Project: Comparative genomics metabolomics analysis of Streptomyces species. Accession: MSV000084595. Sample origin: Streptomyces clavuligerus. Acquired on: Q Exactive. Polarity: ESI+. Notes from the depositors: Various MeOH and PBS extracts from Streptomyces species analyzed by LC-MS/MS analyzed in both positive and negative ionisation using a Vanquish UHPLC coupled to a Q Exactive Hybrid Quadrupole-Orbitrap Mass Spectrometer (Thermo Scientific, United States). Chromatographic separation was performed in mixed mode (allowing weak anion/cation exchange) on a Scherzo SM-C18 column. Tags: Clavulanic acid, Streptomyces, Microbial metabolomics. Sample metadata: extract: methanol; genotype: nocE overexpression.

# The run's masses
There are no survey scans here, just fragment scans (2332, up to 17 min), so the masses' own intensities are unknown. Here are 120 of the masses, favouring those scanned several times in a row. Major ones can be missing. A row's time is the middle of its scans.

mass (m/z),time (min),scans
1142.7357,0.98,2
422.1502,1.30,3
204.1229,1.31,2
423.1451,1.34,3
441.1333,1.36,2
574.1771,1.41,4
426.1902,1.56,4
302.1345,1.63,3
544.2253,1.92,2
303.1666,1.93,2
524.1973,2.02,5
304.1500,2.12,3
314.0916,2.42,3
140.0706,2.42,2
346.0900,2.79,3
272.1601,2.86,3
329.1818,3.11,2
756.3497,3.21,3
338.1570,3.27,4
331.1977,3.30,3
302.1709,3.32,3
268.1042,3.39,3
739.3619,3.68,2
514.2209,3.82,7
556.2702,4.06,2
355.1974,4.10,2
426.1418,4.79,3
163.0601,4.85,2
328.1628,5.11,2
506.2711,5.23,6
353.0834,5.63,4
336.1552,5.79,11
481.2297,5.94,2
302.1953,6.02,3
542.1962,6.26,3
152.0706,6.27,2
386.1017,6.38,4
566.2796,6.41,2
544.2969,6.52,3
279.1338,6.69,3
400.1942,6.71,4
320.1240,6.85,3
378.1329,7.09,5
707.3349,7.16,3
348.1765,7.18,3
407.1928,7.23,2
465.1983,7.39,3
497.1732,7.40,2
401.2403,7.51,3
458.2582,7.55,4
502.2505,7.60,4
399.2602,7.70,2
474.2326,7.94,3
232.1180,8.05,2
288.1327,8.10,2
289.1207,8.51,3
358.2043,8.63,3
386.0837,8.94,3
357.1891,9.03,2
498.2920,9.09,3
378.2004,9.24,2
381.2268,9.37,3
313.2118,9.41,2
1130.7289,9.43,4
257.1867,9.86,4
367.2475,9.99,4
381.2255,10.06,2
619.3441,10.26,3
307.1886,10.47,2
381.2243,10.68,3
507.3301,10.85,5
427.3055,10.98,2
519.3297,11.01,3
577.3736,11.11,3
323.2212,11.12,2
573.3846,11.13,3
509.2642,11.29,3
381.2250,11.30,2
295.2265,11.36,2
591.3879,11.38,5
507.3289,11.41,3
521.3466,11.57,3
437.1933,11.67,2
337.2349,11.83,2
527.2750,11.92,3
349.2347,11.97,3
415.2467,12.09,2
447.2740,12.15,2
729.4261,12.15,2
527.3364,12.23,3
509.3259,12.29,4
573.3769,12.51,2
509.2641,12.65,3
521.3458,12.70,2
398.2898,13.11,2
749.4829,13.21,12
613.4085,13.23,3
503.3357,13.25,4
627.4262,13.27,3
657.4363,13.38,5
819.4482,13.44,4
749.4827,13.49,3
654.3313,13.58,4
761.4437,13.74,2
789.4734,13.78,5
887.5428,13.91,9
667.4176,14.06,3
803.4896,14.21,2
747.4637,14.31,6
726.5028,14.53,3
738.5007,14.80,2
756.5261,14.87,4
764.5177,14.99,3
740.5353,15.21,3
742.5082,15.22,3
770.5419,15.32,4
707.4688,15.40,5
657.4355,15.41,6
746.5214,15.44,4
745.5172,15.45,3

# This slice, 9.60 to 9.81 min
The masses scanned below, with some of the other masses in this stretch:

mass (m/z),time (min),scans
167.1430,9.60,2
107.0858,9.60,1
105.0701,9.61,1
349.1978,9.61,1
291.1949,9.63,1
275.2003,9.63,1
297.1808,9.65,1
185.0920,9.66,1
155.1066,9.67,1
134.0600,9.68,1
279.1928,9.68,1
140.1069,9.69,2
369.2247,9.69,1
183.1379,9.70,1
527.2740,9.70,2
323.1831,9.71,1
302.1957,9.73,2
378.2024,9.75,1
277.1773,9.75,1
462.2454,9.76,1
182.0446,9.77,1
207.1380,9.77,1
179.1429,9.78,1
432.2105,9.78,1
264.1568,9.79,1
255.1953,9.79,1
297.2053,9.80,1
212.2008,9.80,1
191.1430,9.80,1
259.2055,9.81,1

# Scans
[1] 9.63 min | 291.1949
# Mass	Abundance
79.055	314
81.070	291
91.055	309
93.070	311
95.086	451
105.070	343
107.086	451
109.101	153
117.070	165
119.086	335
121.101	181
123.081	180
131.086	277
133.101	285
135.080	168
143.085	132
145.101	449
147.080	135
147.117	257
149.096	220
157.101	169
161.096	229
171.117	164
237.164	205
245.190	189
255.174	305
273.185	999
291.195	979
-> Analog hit: FA 18:4+1O | CCC=CCC1C(=O)C=CC1CCCCCCCC(=O)O | [M+H-H2O]+ | delta +15.9949 | +O. That gives C18H27O3+. Likely change: an extra oxygen (hydroxylated or oxidized form). The formula is firmer than the structure.
Assigned peaks:
  m/z 79.055 C6H7+
  m/z 81.070 C6H9+
  m/z 91.055 C7H7+
  m/z 93.070 C7H9+ (C11H18O3 lost)
  m/z 95.086 C7H11+ (C11H16O3 lost)
  m/z 105.070 C8H9+ (C10H18O3 lost)
  m/z 107.086 C8H11+ (C10H16O3 lost)
  m/z 109.101 C8H13+ (C10H14O3 lost)
  m/z 117.070 C9H9+ (C9H18O3 lost)
  m/z 119.086 C9H11+ (C9H16O3 lost)
  m/z 121.101 C9H13+ (C9H14O3 lost)
  m/z 123.081 C8H11O+ (C10H16O2 lost)
  m/z 131.086 C10H11+ (C8H16O3 lost)
  m/z 133.101 C10H13+ (C8H14O3 lost)
  m/z 135.080 C9H11O+ (C9H16O2 lost)
  m/z 143.085 C11H11+ (C7H16O3 lost)
  m/z 145.101 C11H13+ (C7H14O3 lost)
  m/z 147.080 C10H11O+ (C8H16O2 lost)
  m/z 147.117 C11H15+ (C7H12O3 lost)
  m/z 149.096 C10H13O+ (C8H14O2 lost)
  m/z 157.101 C12H13+ (C6H14O3 lost)
  m/z 161.096 C11H13O+ (C7H14O2 lost)
  m/z 171.117 C13H15+ (C5H12O3 lost)
  m/z 255.174 C18H23O+ (2 H2O lost)
  m/z 273.185 C18H25O2+ (H2O lost)
  m/z 291.195 C18H27O3+ (precursor)

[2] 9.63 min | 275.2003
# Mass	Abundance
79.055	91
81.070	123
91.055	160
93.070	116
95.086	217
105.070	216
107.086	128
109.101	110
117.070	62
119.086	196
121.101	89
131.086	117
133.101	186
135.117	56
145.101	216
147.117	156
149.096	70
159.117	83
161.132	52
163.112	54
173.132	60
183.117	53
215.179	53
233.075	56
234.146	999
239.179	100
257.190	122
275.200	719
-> The ion is C18H27O2+. Confidence 1.00.
Assigned peaks:
  m/z 79.055 C6H7+ (C12H20O2 lost)
  m/z 81.070 C6H9+ (C12H18O2 lost)
  m/z 91.055 C7H7+ (C11H20O2 lost)
  m/z 93.070 C7H9+ (C11H18O2 lost)
  m/z 95.086 C7H11+ (C11H16O2 lost)
  m/z 105.070 C8H9+ (C10H18O2 lost)
  m/z 107.086 C8H11+ (C10H16O2 lost)
  m/z 109.101 C8H13+ (C10H14O2 lost)
  m/z 117.070 C9H9+ (C9H18O2 lost)
  m/z 119.086 C9H11+ (C9H16O2 lost)
  m/z 121.101 C9H13+ (C9H14O2 lost)
  m/z 131.086 C10H11+ (C8H16O2 lost)
  m/z 133.101 C10H13+ (C8H14O2 lost)
  m/z 135.117 C10H15+ (C8H12O2 lost)
  m/z 145.101 C11H13+ (C7H14O2 lost)
  m/z 147.117 C11H15+ (C7H12O2 lost)
  m/z 149.096 C10H13O+ (C8H14O lost)
  m/z 159.117 C12H15+ (C6H12O2 lost)
  m/z 161.132 C12H17+ (C6H10O2 lost)
  m/z 163.112 C11H15O+ (C7H12O lost)
  m/z 173.132 C13H17+ (C5H10O2 lost)
  m/z 215.179 C16H23+ (C2H4O2 lost)
  m/z 239.179 C18H23+ (2 H2O lost)
  m/z 257.190 C18H25O+ (H2O lost)
  m/z 275.200 C18H27O2+ (precursor)

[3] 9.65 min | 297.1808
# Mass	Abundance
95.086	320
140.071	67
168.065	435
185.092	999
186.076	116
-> Ion C15H25N2O4+, likely [M+H]+ of C15H24N2O4; structure open. Confidence 0.71.
Assigned peaks:
  m/z 95.086 C7H11+
  m/z 140.071 C7H10NO2+ (C8H15NO2 lost)
  m/z 168.065 C8H10NO3+ (C7H15NO lost)
  m/z 185.092 C8H13N2O3+ (C7H12O lost)
  m/z 186.076 C8H12NO4+ (C7H13N lost)

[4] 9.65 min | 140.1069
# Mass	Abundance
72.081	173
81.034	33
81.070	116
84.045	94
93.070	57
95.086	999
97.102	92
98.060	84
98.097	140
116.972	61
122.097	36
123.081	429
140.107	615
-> The ion is C8H14NO+. Confidence 1.00.
Assigned peaks:
  m/z 72.081 C4H10N+ (C4H4O lost)
  m/z 81.070 C6H9+ (C2H5NO lost)
  m/z 84.045 C4H6NO+ (C4H8 lost)
  m/z 93.070 C7H9+ (CH5NO lost)
  m/z 95.086 C7H11+ (CH3NO lost)
  m/z 97.102 C7H13+ (HNCO lost)
  m/z 98.060 C5H8NO+ (C3H6 lost)
  m/z 98.097 C6H12N+ (C2H2O lost)
  m/z 123.081 C8H11O+ (NH3 lost)
  m/z 140.107 C8H14NO+ (precursor)

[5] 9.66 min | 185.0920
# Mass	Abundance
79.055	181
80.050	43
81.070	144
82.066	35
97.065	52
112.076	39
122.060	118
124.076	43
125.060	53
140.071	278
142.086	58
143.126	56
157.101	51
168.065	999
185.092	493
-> Tentative composition C8H13N2O3+. Confidence 0.89.
Assigned peaks:
  m/z 79.055 C6H7+ (C2H6N2O3 lost)
  m/z 80.050 C5H6N+ (C3H7NO3 lost)
  m/z 81.070 C6H9+ (C2H4N2O3 lost)
  m/z 97.065 C6H9O+ (C2H4N2O2 lost)
  m/z 122.060 C7H8NO+ (CH5NO2 lost)
  m/z 124.076 C7H10NO+ (CH3NO2 lost)
  m/z 125.060 C7H9O2+ (CH4N2O lost)
  m/z 140.071 C7H10NO2+ (CH3NO lost)
  m/z 142.086 C7H12NO2+ (HNCO lost)
  m/z 168.065 C8H10NO3+ (NH3 lost)
  m/z 185.092 C8H13N2O3+ (precursor)

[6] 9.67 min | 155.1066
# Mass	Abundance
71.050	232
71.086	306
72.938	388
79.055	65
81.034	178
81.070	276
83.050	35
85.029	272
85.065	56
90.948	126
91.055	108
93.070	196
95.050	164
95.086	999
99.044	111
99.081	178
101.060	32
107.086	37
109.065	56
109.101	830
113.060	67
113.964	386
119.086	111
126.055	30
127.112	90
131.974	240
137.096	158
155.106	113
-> The ion is C9H15O2+. Confidence 1.00.
Chance of each structure:
  5-pentyl-3H-furan-2-one, CCCCCC1=CCC(=O)O1 as [M+H]+ (0.08)
  4-oxononanoic acid, CCCCCC(=O)CCC(=O)O as [M+H-H2O]+ (0.06)
  none of these (0.86)
Assigned peaks:
  m/z 71.050 C4H7O+ (C5H8O lost)
  m/z 71.086 C5H11+ (C4H4O2 lost)
  m/z 79.055 C6H7+ (C3H8O2 lost)
  m/z 81.034 C5H5O+ (C4H10O lost)
  m/z 81.070 C6H9+ (C3H6O2 lost)
  m/z 85.029 C4H5O2+ (C5H10 lost)
  m/z 85.065 C5H9O+ (C4H6O lost)
  m/z 91.055 C7H7+
  m/z 93.070 C7H9+ (C2H6O2 lost)
  m/z 95.050 C6H7O+ (C3H8O lost)
  m/z 95.086 C7H11+ (C2H4O2 lost)
  m/z 99.044 C5H7O2+ (C4H8 lost)
  m/z 99.081 C6H11O+ (C3H4O lost)
  m/z 109.065 C7H9O+ (C2H6O lost)
  m/z 109.101 C8H13+ (CH2O2 lost)
  m/z 113.060 C6H9O2+ (C3H6 lost)
  m/z 119.086 C9H11+ (2 H2O lost)
  m/z 127.112 C8H15O+ (CO lost)
  m/z 137.096 C9H13O+ (H2O lost)
  m/z 155.106 C9H15O2+ (precursor)

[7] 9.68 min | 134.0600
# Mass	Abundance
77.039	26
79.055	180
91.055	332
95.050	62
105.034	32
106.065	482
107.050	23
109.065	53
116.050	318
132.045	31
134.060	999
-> The ion is C8H8NO+. Confidence 1.00.
Chance of each structure:
  Isoindolin-1-one, OC1=NCc2ccccc21 as [M+H]+ (0.24)
  2-Oxindole, O=C1Cc2ccccc2N1 as [M+H]+ (0.07)
  N-Methylanthranilic Acid, CNc1ccccc1C(=O)O as [M+H-H2O]+ (0.05)
  none of these (0.64)
Assigned peaks:
  m/z 77.039 C6H5+ (C2H3NO lost)
  m/z 79.055 C6H7+ (C2HNO lost)
  m/z 91.055 C7H7+ (HNCO lost)
  m/z 95.050 C6H7O+ (C2HN lost)
  m/z 105.034 C7H5O+ (CH3N lost)
  m/z 106.065 C7H8N+ (CO lost)
  m/z 107.050 C7H7O+ (HCN lost)
  m/z 116.050 C8H6N+ (H2O lost)
  m/z 134.060 C8H8NO+ (precursor)

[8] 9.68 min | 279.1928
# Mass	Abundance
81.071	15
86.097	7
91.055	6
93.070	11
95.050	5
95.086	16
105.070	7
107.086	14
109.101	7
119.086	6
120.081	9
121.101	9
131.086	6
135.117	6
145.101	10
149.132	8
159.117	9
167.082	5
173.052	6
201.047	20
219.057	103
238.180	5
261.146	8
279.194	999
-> Low-mass fragments fit 109.101 C8H13+, 95.086 C7H11+.

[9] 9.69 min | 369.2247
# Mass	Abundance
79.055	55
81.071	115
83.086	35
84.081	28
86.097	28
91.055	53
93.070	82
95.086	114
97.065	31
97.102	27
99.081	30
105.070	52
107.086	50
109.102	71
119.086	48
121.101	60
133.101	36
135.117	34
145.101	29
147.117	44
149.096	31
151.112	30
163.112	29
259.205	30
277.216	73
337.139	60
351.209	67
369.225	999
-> Low-mass fragments fit 163.112 C11H15O+, 151.112 C10H15O+, 149.096 C10H13O+, 147.117 C11H15+, 145.101 C11H13+, 135.117 C10H15+, 133.101 C10H13+, 121.101 C9H13+, 119.086 C9H11+, 109.102 C8H13+, 107.086 C8H11+, 105.070 C8H9+, 99.081 C6H11O+, 97.102 C7H13+, 97.065 C6H9O+, 95.086 C7H11+, 93.070 C7H9+, 91.055 C7H7+, 86.097 C5H12N+.

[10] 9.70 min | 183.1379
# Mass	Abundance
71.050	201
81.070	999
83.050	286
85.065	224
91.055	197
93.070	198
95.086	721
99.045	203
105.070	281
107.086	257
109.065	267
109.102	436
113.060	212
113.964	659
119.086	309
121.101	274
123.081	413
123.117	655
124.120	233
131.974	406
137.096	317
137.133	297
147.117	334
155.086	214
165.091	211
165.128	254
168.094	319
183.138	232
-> Losses from the precursor: 2 H2O to 147.117, CH2O2 to 137.133, C2H6O to 137.096, C2H4O2 to 123.117. Low-mass fragments fit 165.128 C11H17O+, 137.133 C10H17+, 137.096 C9H13O+, 123.117 C9H15+, 123.081 C8H11O+, 121.101 C9H13+, 113.060 C6H9O2+, 109.102 C8H13+, 109.065 C7H9O+, 107.086 C8H11+, 99.045 C5H7O2+, 95.086 C7H11+, 93.070 C7H9+, 85.065 C5H9O+, 83.050 C5H7O+, 81.070 C6H9+.

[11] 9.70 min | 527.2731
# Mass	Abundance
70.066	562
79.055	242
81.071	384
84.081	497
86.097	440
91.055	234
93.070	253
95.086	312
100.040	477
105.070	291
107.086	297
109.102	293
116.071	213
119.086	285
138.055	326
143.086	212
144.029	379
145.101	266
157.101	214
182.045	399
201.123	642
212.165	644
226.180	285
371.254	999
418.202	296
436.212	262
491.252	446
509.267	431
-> Losses from the precursor: 2 H2O to 491.252. Low-mass fragments fit 145.101 C11H13+, 144.029 C5H6NO4+, 143.086 C11H11+, 138.055 C7H8NO2+, 119.086 C9H11+, 116.071 C5H10NO2+, 109.102 C8H13+, 107.086 C8H11+, 105.070 C8H9+, 100.040 C4H6NO2+, 93.070 C7H9+.

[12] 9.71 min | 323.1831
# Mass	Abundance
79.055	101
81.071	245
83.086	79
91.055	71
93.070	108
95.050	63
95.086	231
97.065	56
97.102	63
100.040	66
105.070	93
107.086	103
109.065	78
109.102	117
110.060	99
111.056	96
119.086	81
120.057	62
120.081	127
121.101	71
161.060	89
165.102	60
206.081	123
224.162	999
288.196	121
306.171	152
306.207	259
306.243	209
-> Low-mass fragments fit 165.102 C9H13N2O+, 121.101 C9H13+, 120.081 C8H10N+, 119.086 C9H11+, 111.056 C5H7N2O+, 110.060 C6H8NO+, 109.102 C8H13+, 109.065 C7H9O+, 107.086 C8H11+, 105.070 C8H9+, 100.040 C4H6NO2+, 97.102 C7H13+, 97.065 C6H9O+, 95.086 C7H11+, 95.050 C6H7O+, 93.070 C7H9+, 91.055 C7H7+.

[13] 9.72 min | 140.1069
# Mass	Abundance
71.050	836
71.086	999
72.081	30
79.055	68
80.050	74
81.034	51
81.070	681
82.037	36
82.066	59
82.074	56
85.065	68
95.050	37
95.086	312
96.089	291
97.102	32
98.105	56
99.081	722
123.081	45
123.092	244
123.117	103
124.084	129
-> The ion is C8H14NO+. Confidence 0.99.
Assigned peaks:
  m/z 71.050 C4H7O+ (C4H7N lost)
  m/z 71.086 C5H11+ (C3H3NO lost)
  m/z 79.055 C6H7+ (C2H7NO lost)
  m/z 80.050 C5H6N+ (C3H8O lost)
  m/z 81.034 C5H5O+ (C3H9N lost)
  m/z 81.070 C6H9+ (C2H5NO lost)
  m/z 82.066 C5H8N+ (C3H6O lost)
  m/z 85.065 C5H9O+ (C3H5N lost)
  m/z 95.086 C7H11+ (CH3NO lost)
  m/z 99.081 C6H11O+ (C2H3N lost)
  m/z 123.081 C8H11O+ (NH3 lost)

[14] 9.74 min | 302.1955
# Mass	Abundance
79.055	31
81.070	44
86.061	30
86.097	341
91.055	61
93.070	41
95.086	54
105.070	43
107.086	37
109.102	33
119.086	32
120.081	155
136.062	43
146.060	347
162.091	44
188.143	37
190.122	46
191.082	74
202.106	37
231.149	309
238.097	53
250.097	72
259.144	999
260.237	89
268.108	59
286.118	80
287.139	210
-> Tentative composition C15H28NO5+. This scan alone may not settle the call. Much of the strong signal is not assigned to this ion.

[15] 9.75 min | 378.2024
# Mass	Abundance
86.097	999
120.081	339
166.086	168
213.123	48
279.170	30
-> Ion C19H28N3O5+, likely [M+H]+ of C19H27N3O5; structure open. Confidence 0.99.
Assigned peaks:
  m/z 86.097 C5H12N+
  m/z 120.081 C8H10N+
  m/z 166.086 C9H12NO2+
  m/z 213.123 C10H17N2O3+ (C9H11NO2 lost)

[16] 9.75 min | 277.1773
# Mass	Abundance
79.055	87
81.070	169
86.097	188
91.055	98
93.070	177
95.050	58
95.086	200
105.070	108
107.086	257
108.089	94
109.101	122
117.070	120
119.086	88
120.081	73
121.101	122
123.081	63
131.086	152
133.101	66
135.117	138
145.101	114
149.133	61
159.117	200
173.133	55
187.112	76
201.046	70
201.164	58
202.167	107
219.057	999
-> Low-mass fragments fit 149.133 C11H17+, 135.117 C10H15+, 123.081 C8H11O+, 121.101 C9H13+, 109.101 C8H13+, 107.086 C8H11+, 95.086 C7H11+, 95.050 C6H7O+, 93.070 C7H9+, 86.097 C5H12N+, 81.070 C6H9+, 79.055 C6H7+.

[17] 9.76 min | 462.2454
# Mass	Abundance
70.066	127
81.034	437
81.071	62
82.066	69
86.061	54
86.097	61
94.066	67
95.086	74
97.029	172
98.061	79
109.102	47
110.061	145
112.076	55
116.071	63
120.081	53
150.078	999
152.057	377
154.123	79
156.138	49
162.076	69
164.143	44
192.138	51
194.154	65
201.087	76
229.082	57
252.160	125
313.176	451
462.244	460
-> Low-mass fragments fit 162.076 C6H12NO4+, 154.123 C9H16NO+, 150.078 C6H8N5+, 120.081 C8H10N+, 116.071 C5H10NO2+, 112.076 C6H10NO+, 110.061 C6H8NO+, 98.061 C5H8NO+, 97.029 C5H5O2+, 95.086 C7H11+, 94.066 C6H8N+.

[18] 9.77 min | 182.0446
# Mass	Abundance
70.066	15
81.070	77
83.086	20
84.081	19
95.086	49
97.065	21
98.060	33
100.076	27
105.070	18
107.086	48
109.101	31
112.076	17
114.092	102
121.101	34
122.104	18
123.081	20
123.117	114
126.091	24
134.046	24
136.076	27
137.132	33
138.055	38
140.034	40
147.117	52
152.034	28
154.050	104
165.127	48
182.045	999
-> Tentative composition C8H8NO4+. The call may need more than this one scan.

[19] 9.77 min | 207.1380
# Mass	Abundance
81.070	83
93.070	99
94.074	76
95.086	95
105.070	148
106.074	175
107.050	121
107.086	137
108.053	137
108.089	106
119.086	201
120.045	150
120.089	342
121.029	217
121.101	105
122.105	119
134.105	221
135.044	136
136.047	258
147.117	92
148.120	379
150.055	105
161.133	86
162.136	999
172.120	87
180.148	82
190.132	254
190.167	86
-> Ion C13H19O2+, likely [M+H]+ of C13H18O2; structure open. Much of the strong signal is not assigned to this ion.

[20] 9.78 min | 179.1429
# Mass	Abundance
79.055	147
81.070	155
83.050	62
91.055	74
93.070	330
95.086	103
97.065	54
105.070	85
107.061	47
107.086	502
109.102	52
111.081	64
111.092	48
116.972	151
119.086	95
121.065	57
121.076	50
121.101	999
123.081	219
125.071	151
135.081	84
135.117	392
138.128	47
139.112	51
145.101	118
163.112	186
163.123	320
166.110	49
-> The ion is C12H19O+. Confidence 1.00.
Assigned peaks:
  m/z 79.055 C6H7+ (C6H12O lost)
  m/z 81.070 C6H9+ (C6H10O lost)
  m/z 83.050 C5H7O+ (C7H12 lost)
  m/z 91.055 C7H7+ (C5H12O lost)
  m/z 93.070 C7H9+ (C5H10O lost)
  m/z 95.086 C7H11+ (C5H8O lost)
  m/z 97.065 C6H9O+ (C6H10 lost)
  m/z 105.070 C8H9+ (C4H10O lost)
  m/z 107.086 C8H11+ (C4H8O lost)
  m/z 109.102 C8H13+ (C4H6O lost)
  m/z 111.081 C7H11O+ (C5H8 lost)
  m/z 119.086 C9H11+ (C3H8O lost)
  m/z 121.065 C8H9O+ (C4H10 lost)
  m/z 121.101 C9H13+ (C3H6O lost)
  m/z 123.081 C8H11O+ (C4H8 lost)
  m/z 135.081 C9H11O+ (C3H8 lost)
  m/z 135.117 C10H15+ (C2H4O lost)
  m/z 139.112 C9H15O+ (C3H4 lost)
  m/z 145.101 C11H13+
  m/z 163.112 C11H15O+ (CH4 lost)

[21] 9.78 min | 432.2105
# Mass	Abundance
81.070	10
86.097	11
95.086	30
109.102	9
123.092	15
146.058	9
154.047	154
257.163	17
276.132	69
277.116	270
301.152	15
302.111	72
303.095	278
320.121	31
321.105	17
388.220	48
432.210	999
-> Ion C20H31N3NaO6+, likely [M+Na]+ of C20H31N3O6; structure open. Confidence 0.81.
Assigned peaks:
  m/z 86.097 C5H12N+
  m/z 95.086 C7H11+
  m/z 123.092 C7H11N2+
  m/z 154.047 C5H9NNaO3+
  m/z 257.163 C14H22N2NaO+ (C6H9NO5 lost)
  m/z 276.132 C12H19N3NaO3+ (C8H12O3 lost)
  m/z 277.116 C12H18N2NaO4+ (C8H13NO2 lost)
  m/z 301.152 C15H22N2NaO3+ (C5H9NO3 lost)
  m/z 302.111 C13H17N3NaO4+ (C7H14O2 lost)
  m/z 303.095 C13H16N2NaO5+ (C7H15NO lost)
  m/z 320.121 C13H19N3NaO5+ (C7H12O lost)
  m/z 321.105 C13H18N2NaO6+ (C7H13N lost)
  m/z 388.220 C19H31N3NaO4+ (CO2 lost)
  m/z 432.210 C20H31N3NaO6+ (precursor)

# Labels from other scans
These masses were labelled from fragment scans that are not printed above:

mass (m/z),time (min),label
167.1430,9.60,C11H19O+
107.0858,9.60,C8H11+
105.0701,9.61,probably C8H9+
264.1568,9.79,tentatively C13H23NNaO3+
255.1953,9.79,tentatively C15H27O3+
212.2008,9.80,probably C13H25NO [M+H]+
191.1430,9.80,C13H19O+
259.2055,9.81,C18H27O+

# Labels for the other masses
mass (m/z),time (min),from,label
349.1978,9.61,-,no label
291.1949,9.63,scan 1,C18H27O3+
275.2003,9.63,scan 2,C18H27O2+
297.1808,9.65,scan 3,probably C15H24N2O4 [M+H]+
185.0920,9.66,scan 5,tentatively C8H13N2O3+
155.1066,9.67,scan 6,C9H15O2+
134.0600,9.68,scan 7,C8H8NO+
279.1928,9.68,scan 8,no label
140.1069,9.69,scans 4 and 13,C8H14NO+
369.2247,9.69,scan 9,no label
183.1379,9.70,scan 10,no label
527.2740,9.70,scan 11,no label
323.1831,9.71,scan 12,no label
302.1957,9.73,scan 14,tentatively C15H28NO5+ (the spectrum may be mixed)
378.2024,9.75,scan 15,probably C19H27N3O5 [M+H]+
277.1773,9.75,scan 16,no label
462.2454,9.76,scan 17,no label
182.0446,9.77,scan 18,tentatively C8H8NO4+
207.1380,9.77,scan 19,probably C13H18O2 [M+H]+ (the spectrum may be mixed)
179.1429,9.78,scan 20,C12H19O+
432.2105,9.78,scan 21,probably C20H31N3O6 [M+Na]+
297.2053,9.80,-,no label